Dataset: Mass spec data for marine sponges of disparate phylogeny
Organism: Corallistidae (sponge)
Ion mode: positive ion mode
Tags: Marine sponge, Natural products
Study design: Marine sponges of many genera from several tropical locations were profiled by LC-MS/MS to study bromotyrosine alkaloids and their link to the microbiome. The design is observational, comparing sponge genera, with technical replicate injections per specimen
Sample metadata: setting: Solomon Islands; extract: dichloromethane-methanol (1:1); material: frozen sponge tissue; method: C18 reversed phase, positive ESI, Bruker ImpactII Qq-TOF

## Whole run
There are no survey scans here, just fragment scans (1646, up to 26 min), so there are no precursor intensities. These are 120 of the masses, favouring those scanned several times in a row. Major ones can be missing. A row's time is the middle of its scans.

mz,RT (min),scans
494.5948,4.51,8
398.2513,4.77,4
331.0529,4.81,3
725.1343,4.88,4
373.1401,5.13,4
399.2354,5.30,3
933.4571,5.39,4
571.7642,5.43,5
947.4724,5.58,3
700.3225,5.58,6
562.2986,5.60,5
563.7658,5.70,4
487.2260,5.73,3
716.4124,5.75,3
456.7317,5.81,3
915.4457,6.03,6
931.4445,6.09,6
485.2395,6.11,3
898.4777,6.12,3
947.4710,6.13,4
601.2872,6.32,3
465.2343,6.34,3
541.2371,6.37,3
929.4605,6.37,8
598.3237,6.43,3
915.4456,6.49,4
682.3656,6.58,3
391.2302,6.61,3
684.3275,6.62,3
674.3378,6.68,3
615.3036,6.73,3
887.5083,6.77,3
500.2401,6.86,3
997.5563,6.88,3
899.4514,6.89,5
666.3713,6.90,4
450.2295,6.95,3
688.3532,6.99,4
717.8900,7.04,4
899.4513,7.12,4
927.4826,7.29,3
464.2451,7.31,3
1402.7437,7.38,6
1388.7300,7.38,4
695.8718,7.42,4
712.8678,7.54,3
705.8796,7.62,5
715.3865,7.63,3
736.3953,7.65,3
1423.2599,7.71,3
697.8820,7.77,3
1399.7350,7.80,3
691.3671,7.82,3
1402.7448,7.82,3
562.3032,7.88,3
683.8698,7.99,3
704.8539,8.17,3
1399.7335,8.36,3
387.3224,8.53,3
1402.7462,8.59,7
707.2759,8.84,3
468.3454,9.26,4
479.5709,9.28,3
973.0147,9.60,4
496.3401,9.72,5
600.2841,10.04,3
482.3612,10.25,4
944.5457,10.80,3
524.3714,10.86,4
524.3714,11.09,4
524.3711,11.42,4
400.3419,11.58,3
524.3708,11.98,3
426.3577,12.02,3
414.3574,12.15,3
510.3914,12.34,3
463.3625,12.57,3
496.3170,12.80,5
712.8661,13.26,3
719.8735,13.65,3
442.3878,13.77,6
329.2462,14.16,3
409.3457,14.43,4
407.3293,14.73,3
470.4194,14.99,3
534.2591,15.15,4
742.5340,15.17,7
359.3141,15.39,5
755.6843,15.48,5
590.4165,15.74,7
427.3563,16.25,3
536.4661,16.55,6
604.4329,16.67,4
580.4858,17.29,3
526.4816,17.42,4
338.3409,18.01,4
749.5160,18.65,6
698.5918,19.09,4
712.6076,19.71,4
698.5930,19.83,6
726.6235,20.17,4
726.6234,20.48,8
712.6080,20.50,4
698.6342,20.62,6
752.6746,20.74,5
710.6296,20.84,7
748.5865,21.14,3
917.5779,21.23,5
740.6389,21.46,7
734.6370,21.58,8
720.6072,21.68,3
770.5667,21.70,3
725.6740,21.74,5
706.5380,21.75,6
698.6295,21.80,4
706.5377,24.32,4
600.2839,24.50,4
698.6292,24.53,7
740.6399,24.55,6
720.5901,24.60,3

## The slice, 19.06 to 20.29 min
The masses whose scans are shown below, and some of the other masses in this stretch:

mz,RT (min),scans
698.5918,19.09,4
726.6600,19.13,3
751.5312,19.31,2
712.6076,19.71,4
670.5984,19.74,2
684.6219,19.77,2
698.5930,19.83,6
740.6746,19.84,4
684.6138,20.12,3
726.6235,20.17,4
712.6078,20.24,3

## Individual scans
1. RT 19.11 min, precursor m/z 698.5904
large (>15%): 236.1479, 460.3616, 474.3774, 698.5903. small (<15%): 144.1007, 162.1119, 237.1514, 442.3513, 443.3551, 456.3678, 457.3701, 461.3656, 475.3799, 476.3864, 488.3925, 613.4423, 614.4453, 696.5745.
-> Lipid: DGTS 31:0 (C41H79NO7, [M+H]+). Only the total of carbons and double bonds is known.
Peaks:
  144.1007 = C7H14NO2+
  162.1119 = C7H16NO3+
  236.1479 = C10H22NO5+
  442.3513 = C25H48NO5+
  456.3678 = C26H50NO5+
  460.3616 = C25H50NO6+
  474.3774 = C26H52NO6+
  488.3925 = C27H54NO6+
  698.5903 = C41H80NO7+ (precursor)

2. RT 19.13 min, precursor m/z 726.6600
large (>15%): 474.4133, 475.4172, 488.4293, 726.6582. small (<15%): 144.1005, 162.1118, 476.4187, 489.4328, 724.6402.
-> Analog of DGTS 34:0; mass difference -13.9793, +H2 -O. Formula C44H87NO6, [M+H]+. The formula is firmer than the structure.
Peaks:
  144.1005 = C7H14NO2+
  162.1118 = C7H16NO3+
  474.4133 = C27H56NO5+
  488.4293 = C28H58NO5+
  726.6582 = C44H88NO6+ (precursor)

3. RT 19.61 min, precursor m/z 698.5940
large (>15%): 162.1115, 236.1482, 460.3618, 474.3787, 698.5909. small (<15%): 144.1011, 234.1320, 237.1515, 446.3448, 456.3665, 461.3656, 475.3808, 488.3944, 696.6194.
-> Level 3: DGTS 31:0 | C41H79NO7 | [M+H]+. Only the total of carbons and double bonds is known.
Peaks:
  144.1011 = C7H14NO2+
  162.1115 = C7H16NO3+
  234.1320 = C10H20NO5+
  236.1482 = C10H22NO5+
  446.3448 = C24H48NO6+
  456.3665 = C26H50NO5+
  460.3618 = C25H50NO6+
  474.3787 = C26H52NO6+
  488.3944 = C27H54NO6+
  698.5909 = C41H80NO7+ (precursor)

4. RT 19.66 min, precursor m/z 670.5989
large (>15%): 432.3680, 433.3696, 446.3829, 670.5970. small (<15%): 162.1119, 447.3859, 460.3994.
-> Ranked ion formulas (unconfirmed): C40H80NO6+ 0.63. If C40H80NO6+: assigned product ions: 460.3994 C26H54NO5+, 446.3829 C25H52NO5+, 432.3680 C24H50NO5+, 162.1119 C7H16NO3+.

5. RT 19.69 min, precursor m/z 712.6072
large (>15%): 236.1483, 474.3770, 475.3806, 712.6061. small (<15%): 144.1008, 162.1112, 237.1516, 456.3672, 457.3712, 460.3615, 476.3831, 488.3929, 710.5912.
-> DGTS 32:0, C42H81NO7, [M+H]+; DGTS or DGTA betaine lipid by its class-specific fragments. Only the total of carbons and double bonds is known.
Peaks:
  144.1008 = C7H14NO2+
  162.1112 = C7H16NO3+
  236.1483 = C10H22NO5+
  456.3672 = C26H50NO5+
  460.3615 = C25H50NO6+
  474.3770 = C26H52NO6+
  488.3929 = C27H54NO6+
  712.6061 = C42H82NO7+ (precursor)

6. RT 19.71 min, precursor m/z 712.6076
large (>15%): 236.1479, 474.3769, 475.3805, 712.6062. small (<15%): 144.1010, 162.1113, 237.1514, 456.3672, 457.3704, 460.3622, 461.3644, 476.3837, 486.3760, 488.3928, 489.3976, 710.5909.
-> [M+H]+ of DGTS 32:0, C42H81NO7 (rule-based lipid annotation). Only the total of carbons and double bonds is known.
Peaks:
  144.1010 = C7H14NO2+
  162.1113 = C7H16NO3+
  236.1479 = C10H22NO5+
  456.3672 = C26H50NO5+
  460.3622 = C25H50NO6+
  474.3769 = C26H52NO6+
  488.3928 = C27H54NO6+
  712.6062 = C42H82NO7+ (precursor)

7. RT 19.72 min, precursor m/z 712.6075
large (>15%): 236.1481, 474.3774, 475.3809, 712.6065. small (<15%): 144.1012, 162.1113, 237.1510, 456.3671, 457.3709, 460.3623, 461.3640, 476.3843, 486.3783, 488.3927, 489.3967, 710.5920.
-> Fragments are those of a DGTS or DGTA betaine lipid. Mass fits DGTS 32:0, C42H81NO7, as [M+H]+. Only the total of carbons and double bonds is known.
Peaks:
  144.1012 = C7H14NO2+
  162.1113 = C7H16NO3+
  236.1481 = C10H22NO5+
  456.3671 = C26H50NO5+
  460.3623 = C25H50NO6+
  474.3774 = C26H52NO6+
  488.3927 = C27H54NO6+
  712.6065 = C42H82NO7+ (precursor)

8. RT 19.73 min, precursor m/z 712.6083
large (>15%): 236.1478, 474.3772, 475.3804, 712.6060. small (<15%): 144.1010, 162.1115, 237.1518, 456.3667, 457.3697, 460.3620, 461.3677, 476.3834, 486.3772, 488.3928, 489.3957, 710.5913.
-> DGTS 32:0, C42H81NO7, [M+H]+; DGTS or DGTA betaine lipid by its class-specific fragments.
Peaks:
  144.1010 = C7H14NO2+
  162.1115 = C7H16NO3+
  236.1478 = C10H22NO5+
  456.3667 = C26H50NO5+
  460.3620 = C25H50NO6+
  474.3772 = C26H52NO6+
  486.3772 = C27H52NO6+
  488.3928 = C27H54NO6+
  712.6060 = C42H82NO7+ (precursor)

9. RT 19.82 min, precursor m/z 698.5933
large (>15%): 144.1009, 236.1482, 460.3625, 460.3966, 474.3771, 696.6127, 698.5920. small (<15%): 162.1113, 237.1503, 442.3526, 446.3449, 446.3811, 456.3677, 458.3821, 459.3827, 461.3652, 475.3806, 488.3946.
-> DGTS or DGTA betaine lipid; DGTS 31:0; C41H79NO7; [M+H]+. Sum composition; the individual chains are not resolved.
Peaks:
  144.1009 = C7H14NO2+
  162.1113 = C7H16NO3+
  236.1482 = C10H22NO5+
  442.3526 = C25H48NO5+
  446.3449 = C24H48NO6+
  446.3811 = C25H52NO5+
  456.3677 = C26H50NO5+
  458.3821 = C26H52NO5+
  460.3625 = C25H50NO6+
  460.3966 = C26H54NO5+
  474.3771 = C26H52NO6+
  488.3946 = C27H54NO6+
  698.5920 = C41H80NO7+ (precursor)

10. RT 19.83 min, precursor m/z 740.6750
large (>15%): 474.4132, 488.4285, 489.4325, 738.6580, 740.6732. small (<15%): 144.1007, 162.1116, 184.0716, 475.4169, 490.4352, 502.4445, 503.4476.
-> Ion formula probably C45H90NO6+.
Peaks:
  144.1007 = C7H14NO2+
  162.1116 = C7H16NO3+
  474.4132 = C27H56NO5+
  488.4285 = C28H58NO5+
  502.4445 = C29H60NO5+
  740.6732 = C45H90NO6+ (precursor)

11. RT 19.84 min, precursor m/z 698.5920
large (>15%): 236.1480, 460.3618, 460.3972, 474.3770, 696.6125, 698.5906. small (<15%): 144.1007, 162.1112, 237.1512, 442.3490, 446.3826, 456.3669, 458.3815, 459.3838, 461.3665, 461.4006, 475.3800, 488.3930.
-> DGTS or DGTA betaine lipid; DGTS 31:0; C41H79NO7; [M+H]+. Only the total of carbons and double bonds is known.
Peaks:
  144.1007 = C7H14NO2+
  162.1112 = C7H16NO3+
  236.1480 = C10H22NO5+
  442.3490 = C25H48NO5+
  446.3826 = C25H52NO5+
  456.3669 = C26H50NO5+
  458.3815 = C26H52NO5+
  460.3618 = C25H50NO6+
  460.3972 = C26H54NO5+
  474.3770 = C26H52NO6+
  488.3930 = C27H54NO6+
  698.5906 = C41H80NO7+ (precursor)

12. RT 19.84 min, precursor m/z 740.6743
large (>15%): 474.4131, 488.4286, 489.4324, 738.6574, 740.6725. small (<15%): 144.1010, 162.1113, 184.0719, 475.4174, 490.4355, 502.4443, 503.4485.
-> Ion formula probably C45H90NO6+.
Peaks:
  144.1010 = C7H14NO2+
  162.1113 = C7H16NO3+
  474.4131 = C27H56NO5+
  488.4286 = C28H58NO5+
  502.4443 = C29H60NO5+
  740.6725 = C45H90NO6+ (precursor)

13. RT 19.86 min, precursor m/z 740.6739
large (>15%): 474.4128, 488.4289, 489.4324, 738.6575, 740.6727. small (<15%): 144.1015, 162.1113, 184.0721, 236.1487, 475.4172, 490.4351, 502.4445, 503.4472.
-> Ion formula probably C45H90NO6+.
Peaks:
  144.1015 = C7H14NO2+
  162.1113 = C7H16NO3+
  474.4128 = C27H56NO5+
  488.4289 = C28H58NO5+
  502.4445 = C29H60NO5+
  740.6727 = C45H90NO6+ (precursor)

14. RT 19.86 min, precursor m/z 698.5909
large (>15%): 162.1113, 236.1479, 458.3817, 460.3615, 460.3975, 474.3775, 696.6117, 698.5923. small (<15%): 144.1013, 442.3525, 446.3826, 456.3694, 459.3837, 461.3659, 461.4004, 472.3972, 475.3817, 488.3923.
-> Lipid: DGTS 31:0 (C41H79NO7, [M+H]+).
Peaks:
  144.1013 = C7H14NO2+
  162.1113 = C7H16NO3+
  236.1479 = C10H22NO5+
  442.3525 = C25H48NO5+
  446.3826 = C25H52NO5+
  456.3694 = C26H50NO5+
  458.3817 = C26H52NO5+
  460.3615 = C25H50NO6+
  460.3975 = C26H54NO5+
  472.3972 = C27H54NO5+
  474.3775 = C26H52NO6+
  488.3923 = C27H54NO6+
  698.5923 = C41H80NO7+ (precursor)

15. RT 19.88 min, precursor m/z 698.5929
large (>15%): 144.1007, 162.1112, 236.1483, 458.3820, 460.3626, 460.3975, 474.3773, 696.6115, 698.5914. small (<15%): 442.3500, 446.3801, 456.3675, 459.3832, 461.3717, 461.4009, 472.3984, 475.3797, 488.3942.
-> Lipid: DGTS 31:0 (C41H79NO7, [M+H]+).
Peaks:
  144.1007 = C7H14NO2+
  162.1112 = C7H16NO3+
  236.1483 = C10H22NO5+
  442.3500 = C25H48NO5+
  446.3801 = C25H52NO5+
  456.3675 = C26H50NO5+
  458.3820 = C26H52NO5+
  460.3626 = C25H50NO6+
  460.3975 = C26H54NO5+
  472.3984 = C27H54NO5+
  474.3773 = C26H52NO6+
  488.3942 = C27H54NO6+
  698.5914 = C41H80NO7+ (precursor)

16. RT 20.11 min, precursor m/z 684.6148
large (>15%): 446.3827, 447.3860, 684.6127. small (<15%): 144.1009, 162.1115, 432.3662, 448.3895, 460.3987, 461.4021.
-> Ranked ion formulas (unconfirmed): C41H82NO6+ 0.70. If C41H82NO6+: peaks explained: 460.3987 C26H54NO5+, 446.3827 C25H52NO5+, 432.3662 C24H50NO5+, 162.1115 C7H16NO3+.

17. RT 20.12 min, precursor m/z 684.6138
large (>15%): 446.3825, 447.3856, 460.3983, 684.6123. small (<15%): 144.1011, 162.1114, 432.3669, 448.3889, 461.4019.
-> Ranked ion formulas (unconfirmed): C41H82NO6+ 0.78. If C41H82NO6+: peaks explained: 460.3983 C26H54NO5+, 446.3825 C25H52NO5+, 432.3669 C24H50NO5+, 162.1114 C7H16NO3+.

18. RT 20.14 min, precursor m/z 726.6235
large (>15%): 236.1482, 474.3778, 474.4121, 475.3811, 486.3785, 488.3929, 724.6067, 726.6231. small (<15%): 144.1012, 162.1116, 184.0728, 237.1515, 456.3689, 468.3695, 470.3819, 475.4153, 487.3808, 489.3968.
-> DGTS or DGTA betaine lipid; DGTS 33:0; C43H83NO7; [M+H]+.
Peaks:
  144.1012 = C7H14NO2+
  162.1116 = C7H16NO3+
  236.1482 = C10H22NO5+
  456.3689 = C26H50NO5+
  468.3695 = C27H50NO5+
  470.3819 = C27H52NO5+
  474.3778 = C26H52NO6+
  474.4121 = C27H56NO5+
  486.3785 = C27H52NO6+
  488.3929 = C27H54NO6+
  726.6231 = C43H84NO7+ (precursor)

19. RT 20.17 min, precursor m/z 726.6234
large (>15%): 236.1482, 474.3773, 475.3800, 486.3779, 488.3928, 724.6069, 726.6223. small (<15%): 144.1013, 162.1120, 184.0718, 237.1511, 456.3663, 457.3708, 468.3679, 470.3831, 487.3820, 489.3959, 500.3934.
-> Lipid: DGTS 33:0 (C43H83NO7, [M+H]+).
Peaks:
  144.1013 = C7H14NO2+
  162.1120 = C7H16NO3+
  236.1482 = C10H22NO5+
  456.3663 = C26H50NO5+
  468.3679 = C27H50NO5+
  470.3831 = C27H52NO5+
  474.3773 = C26H52NO6+
  486.3779 = C27H52NO6+
  488.3928 = C27H54NO6+
  500.3934 = C28H54NO6+
  726.6223 = C43H84NO7+ (precursor)

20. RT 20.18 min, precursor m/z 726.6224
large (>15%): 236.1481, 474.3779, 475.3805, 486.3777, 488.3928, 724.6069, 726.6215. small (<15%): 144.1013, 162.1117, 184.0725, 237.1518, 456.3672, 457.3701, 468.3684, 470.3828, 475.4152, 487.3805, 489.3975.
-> Lipid: DGTS 33:0 (C43H83NO7, [M+H]+).
Peaks:
  144.1013 = C7H14NO2+
  162.1117 = C7H16NO3+
  236.1481 = C10H22NO5+
  456.3672 = C26H50NO5+
  468.3684 = C27H50NO5+
  470.3828 = C27H52NO5+
  474.3779 = C26H52NO6+
  486.3777 = C27H52NO6+
  488.3928 = C27H54NO6+
  726.6215 = C43H84NO7+ (precursor)

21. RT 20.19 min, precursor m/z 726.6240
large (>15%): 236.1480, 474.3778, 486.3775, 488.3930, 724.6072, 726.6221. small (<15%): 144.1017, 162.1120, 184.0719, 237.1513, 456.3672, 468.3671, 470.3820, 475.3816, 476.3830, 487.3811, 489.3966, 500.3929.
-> DGTS or DGTA betaine lipid; DGTS 33:0; C43H83NO7; [M+H]+. Only the total of carbons and double bonds is known.
Peaks:
  144.1017 = C7H14NO2+
  162.1120 = C7H16NO3+
  236.1480 = C10H22NO5+
  456.3672 = C26H50NO5+
  468.3671 = C27H50NO5+
  470.3820 = C27H52NO5+
  474.3778 = C26H52NO6+
  486.3775 = C27H52NO6+
  488.3930 = C27H54NO6+
  726.6221 = C43H84NO7+ (precursor)

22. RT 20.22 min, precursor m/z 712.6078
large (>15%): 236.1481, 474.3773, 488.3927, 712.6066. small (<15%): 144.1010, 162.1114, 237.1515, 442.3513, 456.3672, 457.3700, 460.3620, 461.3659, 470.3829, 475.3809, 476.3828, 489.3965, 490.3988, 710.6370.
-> Fragments are those of a DGTS or DGTA betaine lipid. Mass fits DGTS 32:0, C42H81NO7, as [M+H]+.
Peaks:
  144.1010 = C7H14NO2+
  162.1114 = C7H16NO3+
  236.1481 = C10H22NO5+
  442.3513 = C25H48NO5+
  456.3672 = C26H50NO5+
  460.3620 = C25H50NO6+
  470.3829 = C27H52NO5+
  474.3773 = C26H52NO6+
  488.3927 = C27H54NO6+
  712.6066 = C42H82NO7+ (precursor)

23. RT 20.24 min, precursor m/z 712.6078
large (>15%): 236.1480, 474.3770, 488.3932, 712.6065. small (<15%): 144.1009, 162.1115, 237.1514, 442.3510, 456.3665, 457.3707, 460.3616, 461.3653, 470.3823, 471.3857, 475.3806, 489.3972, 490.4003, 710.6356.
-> Fragments are those of a DGTS or DGTA betaine lipid. Mass fits DGTS 32:0, C42H81NO7, as [M+H]+. Sum composition; the individual chains are not resolved.
Peaks:
  144.1009 = C7H14NO2+
  162.1115 = C7H16NO3+
  236.1480 = C10H22NO5+
  442.3510 = C25H48NO5+
  456.3665 = C26H50NO5+
  460.3616 = C25H50NO6+
  470.3823 = C27H52NO5+
  474.3770 = C26H52NO6+
  488.3932 = C27H54NO6+
  712.6065 = C42H82NO7+ (precursor)

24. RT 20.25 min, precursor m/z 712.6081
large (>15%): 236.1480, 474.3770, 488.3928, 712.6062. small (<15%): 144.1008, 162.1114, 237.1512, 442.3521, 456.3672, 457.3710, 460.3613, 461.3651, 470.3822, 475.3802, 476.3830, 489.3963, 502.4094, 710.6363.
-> [M+H]+ of DGTS 32:0, C42H81NO7 (rule-based lipid annotation).
Peaks:
  144.1008 = C7H14NO2+
  162.1114 = C7H16NO3+
  236.1480 = C10H22NO5+
  442.3521 = C25H48NO5+
  456.3672 = C26H50NO5+
  460.3613 = C25H50NO6+
  470.3822 = C27H52NO5+
  474.3770 = C26H52NO6+
  488.3928 = C27H54NO6+
  712.6062 = C42H82NO7+ (precursor)

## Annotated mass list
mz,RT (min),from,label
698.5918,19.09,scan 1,"DGTS 31:0, C41H79NO7 [M+H]+"
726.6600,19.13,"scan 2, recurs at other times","probably C44H87NO6 [M+H]+ (perhaps background, or a peak's tail)"
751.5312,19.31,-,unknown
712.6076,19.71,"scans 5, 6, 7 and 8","DGTS 32:0, C42H81NO7 [M+H]+"
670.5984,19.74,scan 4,unknown
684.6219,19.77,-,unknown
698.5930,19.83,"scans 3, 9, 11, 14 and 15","DGTS 31:0, C41H79NO7 [M+H]+"
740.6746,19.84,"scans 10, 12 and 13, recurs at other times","tentatively C45H90NO6+ (perhaps background, or a peak's tail)"
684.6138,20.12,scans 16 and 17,unknown
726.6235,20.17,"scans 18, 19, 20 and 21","DGTS 33:0, C43H83NO7 [M+H]+"
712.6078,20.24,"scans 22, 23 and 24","DGTS 32:0, C42H81NO7 [M+H]+"